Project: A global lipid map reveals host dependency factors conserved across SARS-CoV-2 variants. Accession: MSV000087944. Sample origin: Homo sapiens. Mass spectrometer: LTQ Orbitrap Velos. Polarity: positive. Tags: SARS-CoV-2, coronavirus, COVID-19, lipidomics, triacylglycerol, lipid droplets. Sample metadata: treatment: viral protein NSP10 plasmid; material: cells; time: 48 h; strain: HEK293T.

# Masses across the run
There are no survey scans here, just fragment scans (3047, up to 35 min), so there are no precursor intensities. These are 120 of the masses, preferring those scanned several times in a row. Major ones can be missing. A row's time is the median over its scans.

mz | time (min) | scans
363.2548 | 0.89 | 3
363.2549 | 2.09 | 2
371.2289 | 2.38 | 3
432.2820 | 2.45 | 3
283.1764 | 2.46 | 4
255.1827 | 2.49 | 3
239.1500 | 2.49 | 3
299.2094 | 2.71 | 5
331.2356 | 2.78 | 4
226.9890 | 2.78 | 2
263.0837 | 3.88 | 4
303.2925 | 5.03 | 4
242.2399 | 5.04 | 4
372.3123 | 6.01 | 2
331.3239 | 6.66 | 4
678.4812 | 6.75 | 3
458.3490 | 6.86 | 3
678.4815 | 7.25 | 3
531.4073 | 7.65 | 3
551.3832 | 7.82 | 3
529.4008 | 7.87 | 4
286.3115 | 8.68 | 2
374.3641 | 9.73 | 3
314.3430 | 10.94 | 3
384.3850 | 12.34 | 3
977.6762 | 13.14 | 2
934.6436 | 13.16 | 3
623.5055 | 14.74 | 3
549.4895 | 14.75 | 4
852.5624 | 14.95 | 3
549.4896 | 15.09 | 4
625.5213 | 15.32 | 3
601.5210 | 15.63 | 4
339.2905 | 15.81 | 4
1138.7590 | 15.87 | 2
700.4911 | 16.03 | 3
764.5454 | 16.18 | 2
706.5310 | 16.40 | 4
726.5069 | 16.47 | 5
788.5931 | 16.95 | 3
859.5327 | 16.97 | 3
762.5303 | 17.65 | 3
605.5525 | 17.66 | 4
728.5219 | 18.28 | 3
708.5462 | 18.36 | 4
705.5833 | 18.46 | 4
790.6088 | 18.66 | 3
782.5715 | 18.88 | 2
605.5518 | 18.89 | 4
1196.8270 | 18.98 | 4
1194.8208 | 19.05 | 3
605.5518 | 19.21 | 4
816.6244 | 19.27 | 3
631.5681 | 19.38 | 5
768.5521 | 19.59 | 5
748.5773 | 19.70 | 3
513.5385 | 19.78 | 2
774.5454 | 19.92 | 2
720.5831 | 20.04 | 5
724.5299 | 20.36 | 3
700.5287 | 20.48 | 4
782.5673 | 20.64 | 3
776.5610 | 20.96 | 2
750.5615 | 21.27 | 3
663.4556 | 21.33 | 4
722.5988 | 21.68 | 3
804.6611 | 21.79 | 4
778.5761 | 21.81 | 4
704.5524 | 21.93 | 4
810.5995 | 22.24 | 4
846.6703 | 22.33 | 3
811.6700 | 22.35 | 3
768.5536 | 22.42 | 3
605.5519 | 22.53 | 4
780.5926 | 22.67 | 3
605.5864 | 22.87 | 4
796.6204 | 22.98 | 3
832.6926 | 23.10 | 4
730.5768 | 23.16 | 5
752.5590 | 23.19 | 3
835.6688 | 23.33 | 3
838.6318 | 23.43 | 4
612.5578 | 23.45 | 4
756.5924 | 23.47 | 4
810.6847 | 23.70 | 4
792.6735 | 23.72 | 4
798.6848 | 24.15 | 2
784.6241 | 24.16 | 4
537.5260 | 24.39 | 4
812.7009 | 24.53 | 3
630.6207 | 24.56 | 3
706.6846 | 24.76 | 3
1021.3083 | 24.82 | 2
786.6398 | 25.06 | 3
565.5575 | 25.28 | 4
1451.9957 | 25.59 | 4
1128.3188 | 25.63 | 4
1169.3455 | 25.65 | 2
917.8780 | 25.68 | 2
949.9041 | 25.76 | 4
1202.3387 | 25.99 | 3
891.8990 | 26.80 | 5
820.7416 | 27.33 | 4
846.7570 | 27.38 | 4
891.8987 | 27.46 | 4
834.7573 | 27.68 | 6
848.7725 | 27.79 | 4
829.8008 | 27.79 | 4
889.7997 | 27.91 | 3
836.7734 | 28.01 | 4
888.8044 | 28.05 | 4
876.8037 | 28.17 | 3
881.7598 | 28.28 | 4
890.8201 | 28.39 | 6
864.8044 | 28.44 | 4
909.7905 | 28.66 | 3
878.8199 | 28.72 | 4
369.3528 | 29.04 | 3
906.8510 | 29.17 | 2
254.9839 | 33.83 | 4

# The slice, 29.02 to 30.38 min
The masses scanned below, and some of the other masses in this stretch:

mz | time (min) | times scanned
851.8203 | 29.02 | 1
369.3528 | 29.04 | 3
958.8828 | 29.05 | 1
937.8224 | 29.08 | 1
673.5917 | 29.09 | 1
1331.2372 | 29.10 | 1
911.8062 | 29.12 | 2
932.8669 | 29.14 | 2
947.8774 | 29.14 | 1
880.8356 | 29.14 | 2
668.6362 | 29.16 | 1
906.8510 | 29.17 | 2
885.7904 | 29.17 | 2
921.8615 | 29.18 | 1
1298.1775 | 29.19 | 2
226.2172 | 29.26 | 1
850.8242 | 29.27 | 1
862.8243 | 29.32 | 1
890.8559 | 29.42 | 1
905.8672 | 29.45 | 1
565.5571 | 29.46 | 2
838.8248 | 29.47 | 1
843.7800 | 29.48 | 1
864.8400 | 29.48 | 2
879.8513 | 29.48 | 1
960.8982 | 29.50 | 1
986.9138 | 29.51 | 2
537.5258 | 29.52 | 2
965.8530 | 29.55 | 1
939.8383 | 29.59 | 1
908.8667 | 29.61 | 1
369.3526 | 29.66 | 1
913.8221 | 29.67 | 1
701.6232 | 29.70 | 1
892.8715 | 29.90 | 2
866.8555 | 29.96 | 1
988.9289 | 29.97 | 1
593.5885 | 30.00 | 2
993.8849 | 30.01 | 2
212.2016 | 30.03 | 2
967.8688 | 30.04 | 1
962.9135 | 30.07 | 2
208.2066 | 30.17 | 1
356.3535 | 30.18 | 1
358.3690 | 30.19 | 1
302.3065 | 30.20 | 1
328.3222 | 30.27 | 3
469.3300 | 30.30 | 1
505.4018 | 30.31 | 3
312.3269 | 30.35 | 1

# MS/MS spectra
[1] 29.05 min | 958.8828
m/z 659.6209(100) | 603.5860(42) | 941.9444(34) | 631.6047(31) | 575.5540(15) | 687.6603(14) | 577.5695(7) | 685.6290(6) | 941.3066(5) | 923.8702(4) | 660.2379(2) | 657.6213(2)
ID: Tentative composition C61H116NO6+.
Peak assignments:
  m/z 659.6209 C40H83O6+
  m/z 631.6047 C42H79O3+

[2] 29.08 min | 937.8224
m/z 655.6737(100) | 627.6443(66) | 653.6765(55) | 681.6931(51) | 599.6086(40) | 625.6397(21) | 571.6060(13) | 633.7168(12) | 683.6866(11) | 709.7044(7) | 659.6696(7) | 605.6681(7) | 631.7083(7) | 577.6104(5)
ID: Likely formula C59H110O6 ([M+Na]+, ion C59H110NaO6+). A better scan would help confirm this. (p = 0.87).
Peak assignments:
  m/z 659.6696 C43H88NaO2+
  m/z 655.6737 C44H88NaO+

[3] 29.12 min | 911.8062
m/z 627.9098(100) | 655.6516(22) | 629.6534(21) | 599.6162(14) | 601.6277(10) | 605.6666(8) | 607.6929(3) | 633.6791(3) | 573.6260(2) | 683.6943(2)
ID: The ion is C57H108NaO6+. A better scan would help confirm this.

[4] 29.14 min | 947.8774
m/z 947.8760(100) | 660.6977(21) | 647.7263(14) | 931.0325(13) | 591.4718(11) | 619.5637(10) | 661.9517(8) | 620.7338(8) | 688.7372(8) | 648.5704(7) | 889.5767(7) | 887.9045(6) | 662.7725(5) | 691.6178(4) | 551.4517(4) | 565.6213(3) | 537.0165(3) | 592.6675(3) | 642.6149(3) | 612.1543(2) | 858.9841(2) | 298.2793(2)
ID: Tentative composition C59H115N2O6+. Another ion of the same compound would help confirm this.

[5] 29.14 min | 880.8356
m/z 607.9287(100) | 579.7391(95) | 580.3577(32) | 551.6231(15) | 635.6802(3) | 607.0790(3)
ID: Tentative composition C55H110NO6+. Much of the strong signal is not assigned to this ion.

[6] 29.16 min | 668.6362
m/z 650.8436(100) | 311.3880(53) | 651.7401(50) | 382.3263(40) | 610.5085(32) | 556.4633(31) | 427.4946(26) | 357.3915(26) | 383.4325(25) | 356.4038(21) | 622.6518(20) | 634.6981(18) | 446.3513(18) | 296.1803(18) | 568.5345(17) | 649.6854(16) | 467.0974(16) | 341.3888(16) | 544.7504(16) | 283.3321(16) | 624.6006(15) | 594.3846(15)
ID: Tentative composition C45H82NO2+. A better scan would help confirm this.

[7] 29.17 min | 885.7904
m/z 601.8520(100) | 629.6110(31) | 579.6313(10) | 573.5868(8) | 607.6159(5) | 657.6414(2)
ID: The ion is C55H106NaO6+. A better scan would help confirm this. Much of the strong signal is not assigned to this ion.

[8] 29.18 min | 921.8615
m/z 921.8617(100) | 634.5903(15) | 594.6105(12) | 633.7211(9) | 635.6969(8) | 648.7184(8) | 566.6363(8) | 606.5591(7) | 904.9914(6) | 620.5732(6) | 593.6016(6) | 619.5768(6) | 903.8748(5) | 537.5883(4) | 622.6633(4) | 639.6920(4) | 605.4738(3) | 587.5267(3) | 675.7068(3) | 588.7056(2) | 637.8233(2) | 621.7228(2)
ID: Tentative composition C57H113N2O6+. Another ion of the same compound would help confirm this.

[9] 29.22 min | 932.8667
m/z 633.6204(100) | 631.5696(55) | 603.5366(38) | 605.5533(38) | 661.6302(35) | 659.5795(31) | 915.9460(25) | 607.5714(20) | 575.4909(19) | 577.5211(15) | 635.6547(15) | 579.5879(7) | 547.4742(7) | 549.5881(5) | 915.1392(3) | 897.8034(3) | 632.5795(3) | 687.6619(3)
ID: Appears at about the same time as scan 2, and the two masses fit one molecule, C59H110O6, as [M+Na]+ there and [M+NH4]+ here. Lipid: TG 56:2 (C59H110O6, [M+NH4]+). Only the total of carbons and double bonds is known.
Peak assignments:
  m/z 633.6204 C42H81O3+
  m/z 631.5696 C41H75O4+
  m/z 605.5533 C39H73O4+
  m/z 603.5366 C39H71O4+
  m/z 577.5211 C37H69O4+
  m/z 575.4909 C36H65NO4+•
  m/z 547.4742 C35H63O4+

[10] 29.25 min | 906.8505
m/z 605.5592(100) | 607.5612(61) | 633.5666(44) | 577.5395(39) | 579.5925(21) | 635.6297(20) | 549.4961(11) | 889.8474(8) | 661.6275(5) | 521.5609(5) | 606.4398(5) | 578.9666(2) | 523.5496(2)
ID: The ion is C57H112NO6+.

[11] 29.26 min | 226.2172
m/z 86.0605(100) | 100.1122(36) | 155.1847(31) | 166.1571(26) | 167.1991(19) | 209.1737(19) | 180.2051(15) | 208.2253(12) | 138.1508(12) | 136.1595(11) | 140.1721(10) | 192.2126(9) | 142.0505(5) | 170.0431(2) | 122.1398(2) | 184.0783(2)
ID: Tentative composition C14H28NO+. Much of the strong signal is not assigned to this ion.

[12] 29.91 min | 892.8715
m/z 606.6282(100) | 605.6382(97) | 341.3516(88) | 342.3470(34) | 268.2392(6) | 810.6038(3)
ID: Tentative composition C57H114NO5+.

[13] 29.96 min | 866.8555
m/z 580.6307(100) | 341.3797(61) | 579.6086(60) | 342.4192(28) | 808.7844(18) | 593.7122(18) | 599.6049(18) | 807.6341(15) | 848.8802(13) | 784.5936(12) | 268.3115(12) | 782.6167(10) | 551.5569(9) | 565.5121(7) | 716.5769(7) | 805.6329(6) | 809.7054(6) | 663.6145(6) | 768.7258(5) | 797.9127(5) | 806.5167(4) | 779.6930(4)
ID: Tentative composition C55H112NO5+.

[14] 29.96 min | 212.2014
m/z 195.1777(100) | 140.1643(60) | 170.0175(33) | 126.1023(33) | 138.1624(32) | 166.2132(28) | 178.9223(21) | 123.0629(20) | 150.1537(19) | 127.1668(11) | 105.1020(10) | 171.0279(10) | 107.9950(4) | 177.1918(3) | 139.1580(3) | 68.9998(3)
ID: Tentative composition C13H26NO+. Much of the strong signal is not assigned to this ion.

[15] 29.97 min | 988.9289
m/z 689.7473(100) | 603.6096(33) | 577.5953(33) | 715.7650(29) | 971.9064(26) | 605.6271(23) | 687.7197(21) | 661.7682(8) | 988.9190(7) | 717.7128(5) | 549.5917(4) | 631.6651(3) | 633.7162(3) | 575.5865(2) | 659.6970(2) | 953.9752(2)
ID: Tentative composition C63H122NO6+.

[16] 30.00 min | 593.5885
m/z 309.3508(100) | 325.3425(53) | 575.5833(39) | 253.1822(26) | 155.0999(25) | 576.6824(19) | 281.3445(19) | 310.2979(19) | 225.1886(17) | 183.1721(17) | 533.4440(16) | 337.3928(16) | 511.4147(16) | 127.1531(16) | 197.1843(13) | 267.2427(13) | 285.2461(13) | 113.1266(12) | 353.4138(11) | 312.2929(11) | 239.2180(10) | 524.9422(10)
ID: Tentative composition C39H77O3+. A better scan would help confirm this. Much of the strong signal is not assigned to this ion.

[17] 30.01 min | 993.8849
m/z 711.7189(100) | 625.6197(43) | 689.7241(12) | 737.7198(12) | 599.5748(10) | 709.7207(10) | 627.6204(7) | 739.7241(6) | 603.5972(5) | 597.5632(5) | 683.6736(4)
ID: The ion is C63H118NaO6+. A better scan would help confirm this.

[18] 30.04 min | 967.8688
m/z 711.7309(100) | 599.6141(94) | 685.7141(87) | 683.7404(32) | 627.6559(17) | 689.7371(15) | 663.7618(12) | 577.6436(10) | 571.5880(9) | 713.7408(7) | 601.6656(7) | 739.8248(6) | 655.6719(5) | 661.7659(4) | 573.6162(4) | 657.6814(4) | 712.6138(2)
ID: The ion is C61H116NaO6+. Another ion of the same compound would help confirm this.

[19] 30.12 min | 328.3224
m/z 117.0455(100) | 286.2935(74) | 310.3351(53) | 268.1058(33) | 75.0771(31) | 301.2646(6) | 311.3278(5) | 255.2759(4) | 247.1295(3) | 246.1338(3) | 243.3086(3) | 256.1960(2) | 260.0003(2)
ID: Tentative composition C20H42NO2+. Much of the strong signal is not assigned to this ion.

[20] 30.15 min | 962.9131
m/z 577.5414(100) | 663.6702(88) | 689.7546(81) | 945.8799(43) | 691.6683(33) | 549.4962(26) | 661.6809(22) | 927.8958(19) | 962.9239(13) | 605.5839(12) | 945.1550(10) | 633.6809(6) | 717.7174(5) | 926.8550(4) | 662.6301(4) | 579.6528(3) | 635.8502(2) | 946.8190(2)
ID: Tentative composition C61H120NO6+.

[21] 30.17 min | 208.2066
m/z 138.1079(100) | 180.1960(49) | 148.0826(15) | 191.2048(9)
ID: Tentative composition C14H26N+. Much of the strong signal is not assigned to this ion.

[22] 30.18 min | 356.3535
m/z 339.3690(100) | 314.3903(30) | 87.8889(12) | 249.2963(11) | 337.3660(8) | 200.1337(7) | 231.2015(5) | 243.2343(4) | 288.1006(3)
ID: The ion is C22H46NO2+. Much of the strong signal is not assigned to this ion.

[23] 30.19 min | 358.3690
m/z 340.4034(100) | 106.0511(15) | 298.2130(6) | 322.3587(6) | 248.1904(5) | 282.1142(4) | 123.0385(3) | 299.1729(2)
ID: Tentative composition C22H48NO2+.

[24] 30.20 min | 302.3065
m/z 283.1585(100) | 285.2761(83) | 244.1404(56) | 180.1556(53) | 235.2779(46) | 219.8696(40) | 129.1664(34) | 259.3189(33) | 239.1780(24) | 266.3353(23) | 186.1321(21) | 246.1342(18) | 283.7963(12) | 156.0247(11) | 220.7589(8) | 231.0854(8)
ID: The ion is C18H40NO2+. Much of the strong signal is not assigned to this ion.

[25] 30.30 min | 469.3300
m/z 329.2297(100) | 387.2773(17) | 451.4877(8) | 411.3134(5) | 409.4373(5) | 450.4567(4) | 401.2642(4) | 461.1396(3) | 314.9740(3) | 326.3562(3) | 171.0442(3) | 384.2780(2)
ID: Tentative composition C28H46NaO4+. A better scan would help confirm this. Much of the strong signal is not assigned to this ion.

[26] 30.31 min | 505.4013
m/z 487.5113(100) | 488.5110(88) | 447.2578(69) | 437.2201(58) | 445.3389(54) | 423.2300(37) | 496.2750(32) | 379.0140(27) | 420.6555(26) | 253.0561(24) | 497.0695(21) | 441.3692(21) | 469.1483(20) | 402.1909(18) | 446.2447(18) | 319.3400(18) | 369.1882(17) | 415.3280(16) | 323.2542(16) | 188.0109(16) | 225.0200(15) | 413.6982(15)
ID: Tentative composition C30H53N2O4+. A better scan would help confirm this. Much of the strong signal is not assigned to this ion.

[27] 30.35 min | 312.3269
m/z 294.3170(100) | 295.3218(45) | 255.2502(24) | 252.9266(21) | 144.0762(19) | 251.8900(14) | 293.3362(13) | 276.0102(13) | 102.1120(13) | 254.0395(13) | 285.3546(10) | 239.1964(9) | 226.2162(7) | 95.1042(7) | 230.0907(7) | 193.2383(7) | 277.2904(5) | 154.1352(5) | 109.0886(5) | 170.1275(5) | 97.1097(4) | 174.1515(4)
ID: Likely formula C20H41NO ([M+H]+, ion C20H42NO+).

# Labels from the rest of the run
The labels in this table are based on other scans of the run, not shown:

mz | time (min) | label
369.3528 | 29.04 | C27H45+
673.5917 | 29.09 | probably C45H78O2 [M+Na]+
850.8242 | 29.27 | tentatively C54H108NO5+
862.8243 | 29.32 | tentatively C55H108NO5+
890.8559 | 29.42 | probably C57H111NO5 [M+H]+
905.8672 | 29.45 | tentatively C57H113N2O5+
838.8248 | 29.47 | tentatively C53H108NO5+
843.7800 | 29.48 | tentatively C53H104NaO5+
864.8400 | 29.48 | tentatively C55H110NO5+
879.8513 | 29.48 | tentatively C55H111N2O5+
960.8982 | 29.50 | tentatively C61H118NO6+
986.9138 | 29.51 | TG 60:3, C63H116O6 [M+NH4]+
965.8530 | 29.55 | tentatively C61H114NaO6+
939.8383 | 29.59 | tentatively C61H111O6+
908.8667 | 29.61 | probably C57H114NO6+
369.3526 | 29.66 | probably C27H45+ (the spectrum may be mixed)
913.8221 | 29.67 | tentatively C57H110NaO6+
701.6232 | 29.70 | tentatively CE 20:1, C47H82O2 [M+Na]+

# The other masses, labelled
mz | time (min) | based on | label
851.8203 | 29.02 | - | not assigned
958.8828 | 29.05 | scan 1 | tentatively C61H116NO6+
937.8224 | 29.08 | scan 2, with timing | probably [M+Na]+ of the molecule that gives 932.8669 (TG 56:2)
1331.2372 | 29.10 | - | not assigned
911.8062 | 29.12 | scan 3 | probably C57H108NaO6+
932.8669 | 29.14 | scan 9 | TG 56:2, C59H110O6 [M+NH4]+
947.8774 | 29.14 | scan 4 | tentatively C59H115N2O6+
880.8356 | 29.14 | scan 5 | tentatively C55H110NO6+ (the spectrum may be mixed)
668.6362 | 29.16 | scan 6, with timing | probably [M+NH4]+ of the molecule that gives 673.5917 (C45H78O2)
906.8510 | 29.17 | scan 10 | probably C57H112NO6+
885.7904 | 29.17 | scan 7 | probably C55H106NaO6+ (the spectrum may be mixed)
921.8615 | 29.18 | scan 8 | tentatively C57H113N2O6+
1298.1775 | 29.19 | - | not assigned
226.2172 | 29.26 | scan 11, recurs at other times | tentatively C14H28NO+ (the spectrum may be mixed) (perhaps background, or a peak's tail)
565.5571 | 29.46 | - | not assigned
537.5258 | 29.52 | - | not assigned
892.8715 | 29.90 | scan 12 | tentatively C57H114NO5+
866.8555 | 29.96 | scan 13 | tentatively C55H112NO5+
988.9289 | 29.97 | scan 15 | tentatively C63H122NO6+
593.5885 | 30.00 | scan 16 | tentatively C39H77O3+ (the spectrum may be mixed)
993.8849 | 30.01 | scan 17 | probably C63H118NaO6+
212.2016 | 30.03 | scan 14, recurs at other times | tentatively C13H26NO+ (the spectrum may be mixed) (perhaps background, or a peak's tail)
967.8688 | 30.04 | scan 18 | probably C61H116NaO6+
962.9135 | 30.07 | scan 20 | tentatively C61H120NO6+
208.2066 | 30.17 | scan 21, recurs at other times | tentatively C14H26N+ (the spectrum may be mixed) (perhaps background, or a peak's tail)
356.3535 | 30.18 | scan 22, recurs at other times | probably C22H46NO2+ (the spectrum may be mixed) (perhaps background, or a peak's tail)
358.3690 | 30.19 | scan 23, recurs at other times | tentatively C22H48NO2+ (perhaps background, or a peak's tail)
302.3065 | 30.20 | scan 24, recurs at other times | probably C18H40NO2+ (the spectrum may be mixed) (perhaps background, or a peak's tail)
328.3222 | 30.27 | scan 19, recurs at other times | tentatively C20H42NO2+ (the spectrum may be mixed) (perhaps background, or a peak's tail)
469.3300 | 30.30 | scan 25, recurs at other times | tentatively C28H46NaO4+ (the spectrum may be mixed) (perhaps background, or a peak's tail)
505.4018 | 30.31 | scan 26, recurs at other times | tentatively C30H53N2O4+ (the spectrum may be mixed) (perhaps background, or a peak's tail)
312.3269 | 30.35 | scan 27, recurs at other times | probably C20H41NO [M+H]+ (perhaps background, or a peak's tail)

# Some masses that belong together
- At 29.09 min, 2 masses probably come from one molecule, C45H78O2: 673.5917 [M+Na]+ and 668.6362 [M+NH4]+.
- At 29.14 min, 2 masses probably come from one molecule, TG 56:2 (C59H110O6): 932.8669 [M+NH4]+ and 937.8224 [M+Na]+.